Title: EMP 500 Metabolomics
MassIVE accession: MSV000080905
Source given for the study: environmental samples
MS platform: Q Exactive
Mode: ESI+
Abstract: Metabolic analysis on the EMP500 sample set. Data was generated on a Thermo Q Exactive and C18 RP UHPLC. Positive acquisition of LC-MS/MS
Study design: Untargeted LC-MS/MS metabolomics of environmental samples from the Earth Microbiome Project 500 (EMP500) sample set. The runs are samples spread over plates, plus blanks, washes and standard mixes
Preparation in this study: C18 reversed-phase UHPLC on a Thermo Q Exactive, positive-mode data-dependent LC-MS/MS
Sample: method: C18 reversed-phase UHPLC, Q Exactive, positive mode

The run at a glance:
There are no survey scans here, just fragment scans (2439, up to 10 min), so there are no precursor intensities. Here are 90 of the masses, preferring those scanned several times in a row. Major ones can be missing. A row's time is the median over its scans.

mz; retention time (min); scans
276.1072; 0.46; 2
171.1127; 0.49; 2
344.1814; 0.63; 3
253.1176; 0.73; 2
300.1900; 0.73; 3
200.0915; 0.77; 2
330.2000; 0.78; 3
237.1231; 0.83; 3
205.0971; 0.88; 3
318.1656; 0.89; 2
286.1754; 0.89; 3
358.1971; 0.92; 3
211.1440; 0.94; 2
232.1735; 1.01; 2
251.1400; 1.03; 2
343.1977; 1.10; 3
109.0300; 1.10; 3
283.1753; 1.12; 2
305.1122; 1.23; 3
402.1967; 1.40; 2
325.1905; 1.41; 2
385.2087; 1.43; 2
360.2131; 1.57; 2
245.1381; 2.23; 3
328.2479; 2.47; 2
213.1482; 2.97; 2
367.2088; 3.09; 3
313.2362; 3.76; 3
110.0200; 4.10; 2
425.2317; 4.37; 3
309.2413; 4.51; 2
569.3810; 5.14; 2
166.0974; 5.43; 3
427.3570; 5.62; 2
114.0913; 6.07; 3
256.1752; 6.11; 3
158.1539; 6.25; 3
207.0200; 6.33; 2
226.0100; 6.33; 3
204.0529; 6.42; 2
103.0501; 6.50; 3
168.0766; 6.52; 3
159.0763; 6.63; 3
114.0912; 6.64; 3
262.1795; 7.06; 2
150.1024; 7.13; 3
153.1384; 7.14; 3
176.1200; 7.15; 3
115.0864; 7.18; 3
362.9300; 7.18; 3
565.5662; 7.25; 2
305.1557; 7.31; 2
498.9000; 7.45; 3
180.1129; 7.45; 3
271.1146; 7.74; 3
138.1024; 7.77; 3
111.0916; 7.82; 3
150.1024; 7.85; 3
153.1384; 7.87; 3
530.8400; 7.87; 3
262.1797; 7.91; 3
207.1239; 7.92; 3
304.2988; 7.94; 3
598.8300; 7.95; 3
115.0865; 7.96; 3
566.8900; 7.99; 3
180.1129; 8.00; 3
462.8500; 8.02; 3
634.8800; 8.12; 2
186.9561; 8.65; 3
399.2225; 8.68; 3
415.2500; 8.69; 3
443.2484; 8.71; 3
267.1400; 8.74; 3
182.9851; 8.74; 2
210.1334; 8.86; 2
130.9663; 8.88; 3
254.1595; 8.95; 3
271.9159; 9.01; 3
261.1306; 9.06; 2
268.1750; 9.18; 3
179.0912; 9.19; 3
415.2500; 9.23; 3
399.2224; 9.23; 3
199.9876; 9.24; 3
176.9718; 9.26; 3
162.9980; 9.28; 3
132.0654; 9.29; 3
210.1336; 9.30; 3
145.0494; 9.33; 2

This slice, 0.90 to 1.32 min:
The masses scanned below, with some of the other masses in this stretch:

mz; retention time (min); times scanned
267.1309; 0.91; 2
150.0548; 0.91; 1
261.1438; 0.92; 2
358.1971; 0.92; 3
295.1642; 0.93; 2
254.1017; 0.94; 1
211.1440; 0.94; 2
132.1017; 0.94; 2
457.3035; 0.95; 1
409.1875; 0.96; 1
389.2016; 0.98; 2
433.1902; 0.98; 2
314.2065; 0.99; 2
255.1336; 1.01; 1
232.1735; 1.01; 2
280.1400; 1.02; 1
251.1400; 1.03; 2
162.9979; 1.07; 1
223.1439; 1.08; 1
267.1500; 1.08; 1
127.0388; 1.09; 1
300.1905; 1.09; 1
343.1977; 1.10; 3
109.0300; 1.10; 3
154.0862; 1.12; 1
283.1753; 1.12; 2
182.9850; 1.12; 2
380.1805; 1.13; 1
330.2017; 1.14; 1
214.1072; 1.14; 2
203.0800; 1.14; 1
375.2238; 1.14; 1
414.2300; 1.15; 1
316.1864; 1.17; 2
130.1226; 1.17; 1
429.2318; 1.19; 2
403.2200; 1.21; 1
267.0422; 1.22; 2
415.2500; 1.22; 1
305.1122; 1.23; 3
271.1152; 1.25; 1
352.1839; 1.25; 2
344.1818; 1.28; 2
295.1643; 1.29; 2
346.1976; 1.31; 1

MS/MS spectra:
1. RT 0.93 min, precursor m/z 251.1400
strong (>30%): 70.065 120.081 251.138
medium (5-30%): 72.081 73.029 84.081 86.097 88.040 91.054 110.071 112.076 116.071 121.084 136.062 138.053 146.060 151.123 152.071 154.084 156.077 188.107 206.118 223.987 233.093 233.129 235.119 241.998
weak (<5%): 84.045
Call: C13H19N2O3+; most likely C13H18N2O3 as [M+H]+. No structure assigned. A better scan would help confirm this.
Possible structures for C13H18N2O3 [M+H]+ (probability):
  2-amino-5-[(2-phenylacetyl)amino]pentanoic acid, NC(CCCNC(=O)Cc1ccccc1)C(=O)O (in silico): 10%
  2-amino-6-(phenylformamido)hexanoic acid, NC(CCCCNC(=O)c1ccccc1)C(=O)O: 9%
  something else: 81%
Peak assignments:
  70.065 = C4H8N+
  72.081 = C4H10N+
  73.029 = C3H5O2+
  84.045 = C4H6NO+
  84.081 = C5H10N+
  86.097 = C5H12N+
  88.040 = C3H6NO2+
  91.054 = C7H7+
  112.076 = C6H10NO+
  116.071 = C5H10NO2+
  120.081 = C8H10N+
  146.060 = C9H8NO+
  151.123 = C9H15N2+
  152.071 = C8H10NO2+ (loss of C5H9NO)
  188.107 = C12H14NO+ (loss of CH5NO2)
  206.118 = C12H16NO2+ (loss of CH3NO)
  233.129 = C13H17N2O2+ (loss of H2O)
  251.138 = precursor

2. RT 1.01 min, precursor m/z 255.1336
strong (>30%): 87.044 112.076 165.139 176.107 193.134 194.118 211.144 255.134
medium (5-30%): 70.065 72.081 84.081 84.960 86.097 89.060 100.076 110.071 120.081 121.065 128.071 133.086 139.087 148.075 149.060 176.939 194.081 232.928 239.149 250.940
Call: C12H19N2O4+; most likely C12H18N2O4 as [M+H]+. No structure assigned.
Peak assignments:
  70.065 = C4H8N+
  72.081 = C4H10N+
  84.081 = C5H10N+
  86.097 = C5H12N+
  87.044 = C4H7O2+
  89.060 = C4H9O2+
  100.076 = C5H10NO+
  112.076 = C6H10NO+
  120.081 = C8H10N+
  121.065 = C8H9O+
  128.071 = C6H10NO2+
  133.086 = C6H13O3+
  139.087 = C7H11N2O+
  148.075 = C9H10NO+
  149.060 = C9H9O2+
  165.139 = C10H17N2+ (loss of C2H2O4)
  176.107 = C11H14NO+ (loss of CH5NO3)
  193.134 = C11H17N2O+ (loss of CH2O3)
  194.081 = C10H12NO3+ (loss of C2H7NO)
  194.118 = C11H16NO2+ (loss of CH3NO2)
  211.144 = C11H19N2O2+ (loss of CO2)
  255.134 = precursor

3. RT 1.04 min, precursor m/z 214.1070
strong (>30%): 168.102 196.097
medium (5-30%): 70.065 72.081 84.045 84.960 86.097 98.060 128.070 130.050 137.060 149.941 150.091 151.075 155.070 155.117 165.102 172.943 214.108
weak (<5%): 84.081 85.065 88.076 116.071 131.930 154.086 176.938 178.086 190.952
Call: C10H16NO4+; most likely C10H15NO4 as [M+H]+. No structure assigned. Class: Carboxylic acids and derivatives.
Peak assignments:
  70.065 = C4H8N+
  72.081 = C4H10N+
  84.045 = C4H6NO+
  84.081 = C5H10N+
  85.065 = C5H9O+
  86.097 = C5H12N+
  98.060 = C5H8NO+
  116.071 = C5H10NO2+ (loss of C5H6O2)
  128.070 = C6H10NO2+ (loss of C4H6O2)
  130.050 = C5H8NO3+ (loss of C5H8O)
  137.060 = C8H9O2+ (loss of C2H7NO2)
  150.091 = C9H12NO+ (loss of CH2O2 + H2O)
  151.075 = C9H11O2+ (loss of CH5NO2)
  155.070 = C8H11O3+ (loss of C2H5NO)
  168.102 = C9H14NO2+ (loss of CH2O2)
  178.086 = C10H12NO2+ (loss of 2 H2O)
  196.097 = C10H14NO3+ (loss of H2O)
  214.108 = precursor

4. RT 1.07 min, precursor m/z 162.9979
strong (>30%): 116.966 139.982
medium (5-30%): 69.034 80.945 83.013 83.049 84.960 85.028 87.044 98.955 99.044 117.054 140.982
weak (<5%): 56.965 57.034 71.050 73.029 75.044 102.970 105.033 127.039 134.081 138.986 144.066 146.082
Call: Reads as inorganic or metal-containing ion. A better scan would help confirm this.

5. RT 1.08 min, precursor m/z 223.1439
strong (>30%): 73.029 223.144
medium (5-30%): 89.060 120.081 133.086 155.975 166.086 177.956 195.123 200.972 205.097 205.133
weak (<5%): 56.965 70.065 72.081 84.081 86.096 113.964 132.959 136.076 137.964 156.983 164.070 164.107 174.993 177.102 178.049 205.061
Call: Best ion formula, uncertain: C12H19N2O2+.
Peak assignments:
  70.065 = C4H8N+
  72.081 = C4H10N+
  73.029 = C3H5O2+
  84.081 = C5H10N+
  86.096 = C5H12N+
  120.081 = C8H10N+
  136.076 = C8H10NO+ (loss of C4H9NO)
  164.070 = C9H10NO2+ (loss of C3H9N)
  166.086 = C9H12NO2+ (loss of C3H7N)
  177.102 = C10H13N2O+ (loss of C2H6O)
  205.133 = C12H17N2O+ (loss of H2O)
  223.144 = precursor

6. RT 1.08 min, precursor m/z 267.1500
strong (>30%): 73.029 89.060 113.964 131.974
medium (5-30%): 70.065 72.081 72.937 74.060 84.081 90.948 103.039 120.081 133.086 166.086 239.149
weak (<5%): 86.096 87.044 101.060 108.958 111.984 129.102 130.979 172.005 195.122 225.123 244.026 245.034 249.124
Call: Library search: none. No formula scored well. Low-mass fragments fit 120.081 C8H10N+, 84.081 C5H10N+, 74.060 C3H8NO+, 72.081 C4H10N+, 70.065 C4H8N+.

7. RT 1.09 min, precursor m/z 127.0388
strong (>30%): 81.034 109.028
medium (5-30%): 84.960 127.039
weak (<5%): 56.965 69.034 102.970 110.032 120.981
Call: Composition C6H7O3+; not identified further.
Peak assignments:
  81.034 = C5H5O+ (loss of CH2O2)
  109.028 = C6H5O2+ (loss of H2O)
  127.039 = precursor

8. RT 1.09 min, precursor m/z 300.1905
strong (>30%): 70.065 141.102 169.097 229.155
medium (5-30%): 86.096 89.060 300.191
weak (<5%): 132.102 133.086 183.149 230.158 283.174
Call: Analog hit: diprotin A | CCC(C)C(N)C(=O)N1CCCC1C(=O)NC(C(=O)O)C(C)CC | [M+H]+ | delta -42.0470 | -C3H6. 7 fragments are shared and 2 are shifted. Ion C14H26N3O4+, neutral C14H25N3O4.
Peak assignments:
  70.065 = C4H8N+
  86.096 = C5H12N+
  132.102 = C6H14NO2+
  141.102 = C7H13N2O+
  169.097 = C8H13N2O2+
  183.149 = C10H19N2O+
  229.155 = C11H21N2O3+ (loss of C3H5NO)
  300.191 = precursor

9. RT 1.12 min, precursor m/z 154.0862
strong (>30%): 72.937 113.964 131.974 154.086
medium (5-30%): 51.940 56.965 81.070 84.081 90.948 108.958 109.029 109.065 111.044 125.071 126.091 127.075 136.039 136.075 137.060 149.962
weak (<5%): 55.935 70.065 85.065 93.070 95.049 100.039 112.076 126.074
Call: Best ion formula, uncertain: C8H12NO2+. Some main peaks are unassigned, so the spectrum may be mixed.

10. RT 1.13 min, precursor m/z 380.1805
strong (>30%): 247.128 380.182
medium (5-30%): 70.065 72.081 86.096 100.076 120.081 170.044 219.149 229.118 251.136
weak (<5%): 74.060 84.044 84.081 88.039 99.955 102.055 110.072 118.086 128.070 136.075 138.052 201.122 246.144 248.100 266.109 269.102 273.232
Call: C18H26N3O6+; most likely C18H25N3O6 as [M+H]+. No structure assigned.
Peak assignments:
  70.065 = C4H8N+
  72.081 = C4H10N+
  74.060 = C3H8NO+
  84.044 = C4H6NO+
  84.081 = C5H10N+
  86.096 = C5H12N+
  88.039 = C3H6NO2+
  100.076 = C5H10NO+
  102.055 = C4H8NO2+
  110.072 = C5H8N3+
  118.086 = C5H12NO2+
  120.081 = C8H10N+
  128.070 = C6H10NO2+
  136.075 = C8H10NO+
  170.044 = C7H8NO4+
  201.122 = C9H17N2O3+
  219.149 = C13H19N2O+
  229.118 = C10H17N2O4+
  246.144 = C10H20N3O4+
  247.128 = C10H19N2O5+
  269.102 = C13H17O6+
  380.182 = precursor

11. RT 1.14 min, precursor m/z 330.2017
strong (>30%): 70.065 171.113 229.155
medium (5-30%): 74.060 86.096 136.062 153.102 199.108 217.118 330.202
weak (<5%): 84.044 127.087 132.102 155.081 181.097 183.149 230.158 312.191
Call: C15H28N3O5+; most likely C15H27N3O5 as [M+H]+. No structure assigned. Class: Carboxylic acids and derivatives.
Possible structures for C15H27N3O5 [M+H]+ (probability):
  Thr-Pro-Ile, CCC(C)C(NC(=O)C1CCCN1C(=O)C(N)C(C)O)C(=O)O: 27%
  Thr-Pro-Leu, CC(C)CC(NC(=O)C1CCCN1C(=O)C(N)C(C)O)C(=O)O: 15%
  something else: 58%
Peak assignments:
  70.065 = C4H8N+
  74.060 = C3H8NO+
  86.096 = C5H12N+
  127.087 = C6H11N2O+
  132.102 = C6H14NO2+
  153.102 = C8H13N2O+
  155.081 = C7H11N2O2+
  171.113 = C8H15N2O2+
  183.149 = C10H19N2O+
  199.108 = C9H15N2O3+
  217.118 = C9H17N2O4+
  229.155 = C11H21N2O3+
  330.202 = precursor

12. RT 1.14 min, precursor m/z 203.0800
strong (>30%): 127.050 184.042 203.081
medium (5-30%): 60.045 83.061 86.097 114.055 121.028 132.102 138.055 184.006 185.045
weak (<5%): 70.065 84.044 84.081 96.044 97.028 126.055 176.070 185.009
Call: Best ion formula, uncertain: C11H11N2O2+. A better scan would help confirm this.
Peak assignments:
  60.045 = C2H6NO+
  83.061 = C4H7N2+
  84.044 = C4H6NO+
  114.055 = C5H8NO2+ (loss of C6H3N)
  121.028 = C7H5O2+ (loss of C4H6N2)
  126.055 = C6H8NO2+ (loss of C5H3N)
  127.050 = C5H7N2O2+ (loss of C6H4)
  138.055 = C7H8NO2+ (loss of C4H3N)
  176.070 = C10H10NO2+ (loss of HCN)
  203.081 = precursor

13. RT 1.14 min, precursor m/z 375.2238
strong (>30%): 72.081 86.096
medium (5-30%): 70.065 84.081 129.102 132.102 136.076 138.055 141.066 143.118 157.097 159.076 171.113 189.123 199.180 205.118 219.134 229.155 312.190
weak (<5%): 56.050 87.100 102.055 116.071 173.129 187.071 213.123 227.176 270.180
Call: Composition C16H31N4O6+; not identified further.
Peak assignments:
  70.065 = C4H8N+
  72.081 = C4H10N+
  84.081 = C5H10N+
  86.096 = C5H12N+
  129.102 = C6H13N2O+
  132.102 = C6H14NO2+
  136.076 = C8H10NO+
  138.055 = C7H8NO2+
  141.066 = C6H9N2O2+
  143.118 = C7H15N2O+
  157.097 = C7H13N2O2+
  159.076 = C6H11N2O3+
  171.113 = C8H15N2O2+
  189.123 = C8H17N2O3+
  199.180 = C11H23N2O+
  205.118 = C8H17N2O4+
  219.134 = C9H19N2O4+
  229.155 = C11H21N2O3+
  312.190 = C15H26N3O4+ (loss of CH5NO2)

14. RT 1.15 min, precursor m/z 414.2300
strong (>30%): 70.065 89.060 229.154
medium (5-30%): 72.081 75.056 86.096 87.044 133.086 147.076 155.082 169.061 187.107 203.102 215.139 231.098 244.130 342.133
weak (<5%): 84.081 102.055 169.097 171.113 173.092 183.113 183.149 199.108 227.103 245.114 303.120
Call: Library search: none. No formula scored well. Low-mass fragments fit 169.061 C7H9N2O3+, 147.076 C5H11N2O3+, 89.060 C4H9O2+, 87.044 C4H7O2+, 86.096 C5H12N+, 75.056 C2H7N2O+, 72.081 C4H10N+, 70.065 C4H8N+. Often a marker: 89.060 (polyethylene glycol unit), 86.096 (leucine or isoleucine immonium), 70.065 (proline immonium); isomers are possible.

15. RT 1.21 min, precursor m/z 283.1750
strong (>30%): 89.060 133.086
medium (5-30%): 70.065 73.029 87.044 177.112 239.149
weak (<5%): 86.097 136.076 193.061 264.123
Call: [M+H]+ of Hexaethylene glycol (C12H26O7); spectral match. OCCOCCOCCOCCOCCOCCO. Class: Organic oxygen compounds > Organooxygen compounds.
Peak assignments:
  87.044 = C4H7O2+
  89.060 = C4H9O2+
  133.086 = C6H13O3+
  177.112 = C8H17O4+
  239.149 = C10H23O6+ (loss of C2H4O)

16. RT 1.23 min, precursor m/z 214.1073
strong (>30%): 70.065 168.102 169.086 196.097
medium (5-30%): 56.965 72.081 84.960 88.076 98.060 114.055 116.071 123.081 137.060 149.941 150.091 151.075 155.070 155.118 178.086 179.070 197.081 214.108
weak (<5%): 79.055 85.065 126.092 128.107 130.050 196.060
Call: C10H16NO4+; most likely C10H15NO4 as [M+H]+. No structure assigned. Class: Carboxylic acids and derivatives.
Peak assignments:
  70.065 = C4H8N+
  72.081 = C4H10N+
  79.055 = C6H7+
  88.076 = C4H10NO+
  98.060 = C5H8NO+
  114.055 = C5H8NO2+
  116.071 = C5H10NO2+ (loss of C5H6O2)
  123.081 = C8H11O+ (loss of C2H5NO3)
  130.050 = C5H8NO3+ (loss of C5H8O)
  137.060 = C8H9O2+ (loss of C2H7NO2)
  150.091 = C9H12NO+ (loss of CH2O2 + H2O)
  151.075 = C9H11O2+ (loss of CH5NO2)
  155.070 = C8H11O3+ (loss of C2H5NO)
  168.102 = C9H14NO2+ (loss of CH2O2)
  169.086 = C9H13O3+ (loss of CH3NO)
  178.086 = C10H12NO2+ (loss of 2 H2O)
  179.070 = C10H11O3+ (loss of H2O + NH3)
  196.097 = C10H14NO3+ (loss of H2O)
  197.081 = C10H13O4+ (loss of NH3)
  214.108 = precursor

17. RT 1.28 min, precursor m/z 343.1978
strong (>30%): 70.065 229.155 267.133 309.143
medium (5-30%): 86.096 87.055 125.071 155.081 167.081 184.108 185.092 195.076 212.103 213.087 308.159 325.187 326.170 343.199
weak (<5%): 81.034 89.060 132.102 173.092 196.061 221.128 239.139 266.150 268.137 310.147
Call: [M+H]+ of C15H26N4O5; a weak lead is Asn-Pro-Ile, CCC(C)C(NC(=O)C1CCCN1C(=O)C(N)CC(N)=O)C(=O)O or something close to it.
Possible structures for C15H26N4O5 [M+H]+ (probability):
  Asn-Pro-Ile, CCC(C)C(NC(=O)C1CCCN1C(=O)C(N)CC(N)=O)C(=O)O: 14%
  Asn-Pro-Leu, CC(C)CC(NC(=O)C1CCCN1C(=O)C(N)CC(N)=O)C(=O)O: 8%
  something else: 78%
Peak assignments:
  70.065 = C4H8N+
  86.096 = C5H12N+
  87.055 = C3H7N2O+
  89.060 = C4H9O2+
  125.071 = C6H9N2O+
  132.102 = C6H14NO2+
  155.081 = C7H11N2O2+
  167.081 = C8H11N2O2+
  184.108 = C8H14N3O2+
  185.092 = C8H13N2O3+
  195.076 = C9H11N2O3+
  212.103 = C9H14N3O3+
  213.087 = C9H13N2O4+
  229.155 = C11H21N2O3+
  239.139 = C12H19N2O3+
  266.150 = C13H20N3O3+ (loss of C2H7NO2)
  267.133 = C13H19N2O4+ (loss of C2H8N2O)
  308.159 = C15H22N3O4+ (loss of H2O + NH3)
  325.187 = C15H25N4O4+ (loss of H2O)
  326.170 = C15H24N3O5+ (loss of NH3)
  343.199 = precursor

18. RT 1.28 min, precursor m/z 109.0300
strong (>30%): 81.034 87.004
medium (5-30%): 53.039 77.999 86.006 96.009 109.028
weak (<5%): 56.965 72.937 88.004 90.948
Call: C6H5O2+; most likely C6H4O2 as [M+H]+. No structure assigned. Some main peaks are unassigned, so the spectrum may be mixed.

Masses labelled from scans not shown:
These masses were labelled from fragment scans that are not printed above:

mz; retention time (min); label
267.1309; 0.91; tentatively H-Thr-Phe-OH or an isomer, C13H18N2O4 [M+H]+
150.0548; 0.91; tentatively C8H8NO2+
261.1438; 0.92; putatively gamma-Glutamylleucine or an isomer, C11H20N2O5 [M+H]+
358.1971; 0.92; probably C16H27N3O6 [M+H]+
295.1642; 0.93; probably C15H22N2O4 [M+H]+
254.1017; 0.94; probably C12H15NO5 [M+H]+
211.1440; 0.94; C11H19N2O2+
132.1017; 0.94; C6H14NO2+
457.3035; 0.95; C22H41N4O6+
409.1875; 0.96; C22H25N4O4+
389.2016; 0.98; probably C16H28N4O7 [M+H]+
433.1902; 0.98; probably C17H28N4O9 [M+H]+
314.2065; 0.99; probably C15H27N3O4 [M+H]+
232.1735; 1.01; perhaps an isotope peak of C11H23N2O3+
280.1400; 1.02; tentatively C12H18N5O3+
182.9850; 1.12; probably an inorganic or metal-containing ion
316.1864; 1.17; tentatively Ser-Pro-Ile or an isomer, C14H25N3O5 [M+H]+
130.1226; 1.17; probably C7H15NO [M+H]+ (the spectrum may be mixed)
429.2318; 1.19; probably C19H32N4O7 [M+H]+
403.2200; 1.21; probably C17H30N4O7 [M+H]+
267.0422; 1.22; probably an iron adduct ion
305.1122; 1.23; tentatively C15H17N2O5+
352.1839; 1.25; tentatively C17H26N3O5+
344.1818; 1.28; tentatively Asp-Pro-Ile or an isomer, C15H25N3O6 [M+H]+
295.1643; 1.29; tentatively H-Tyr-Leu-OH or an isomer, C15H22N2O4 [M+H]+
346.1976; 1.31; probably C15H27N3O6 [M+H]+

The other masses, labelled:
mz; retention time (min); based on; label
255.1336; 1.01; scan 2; probably C12H18N2O4 [M+H]+
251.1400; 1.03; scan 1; probably C13H18N2O3 [M+H]+
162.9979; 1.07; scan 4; probably an inorganic or metal-containing ion
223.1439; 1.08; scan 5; tentatively C12H19N2O2+
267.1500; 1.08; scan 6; no label
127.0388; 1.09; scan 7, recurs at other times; C6H7O3+ (perhaps background, or a peak's tail)
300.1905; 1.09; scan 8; probably C14H25N3O4 [M+H]+
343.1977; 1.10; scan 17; tentatively Asn-Pro-Ile or an isomer, C15H26N4O5 [M+H]+
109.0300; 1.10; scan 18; probably C6H4O2 [M+H]+ (the spectrum may be mixed)
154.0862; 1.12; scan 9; tentatively C8H12NO2+ (the spectrum may be mixed)
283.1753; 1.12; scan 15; putatively Hexaethylene glycol, C12H26O7 [M+H]+, usually a lab contaminant
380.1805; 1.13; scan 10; probably C18H25N3O6 [M+H]+
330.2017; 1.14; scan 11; probably C15H27N3O5 [M+H]+
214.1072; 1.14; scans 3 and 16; probably C10H15NO4 [M+H]+
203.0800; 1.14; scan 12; tentatively C11H11N2O2+
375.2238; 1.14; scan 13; C16H31N4O6+
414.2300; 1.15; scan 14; no label
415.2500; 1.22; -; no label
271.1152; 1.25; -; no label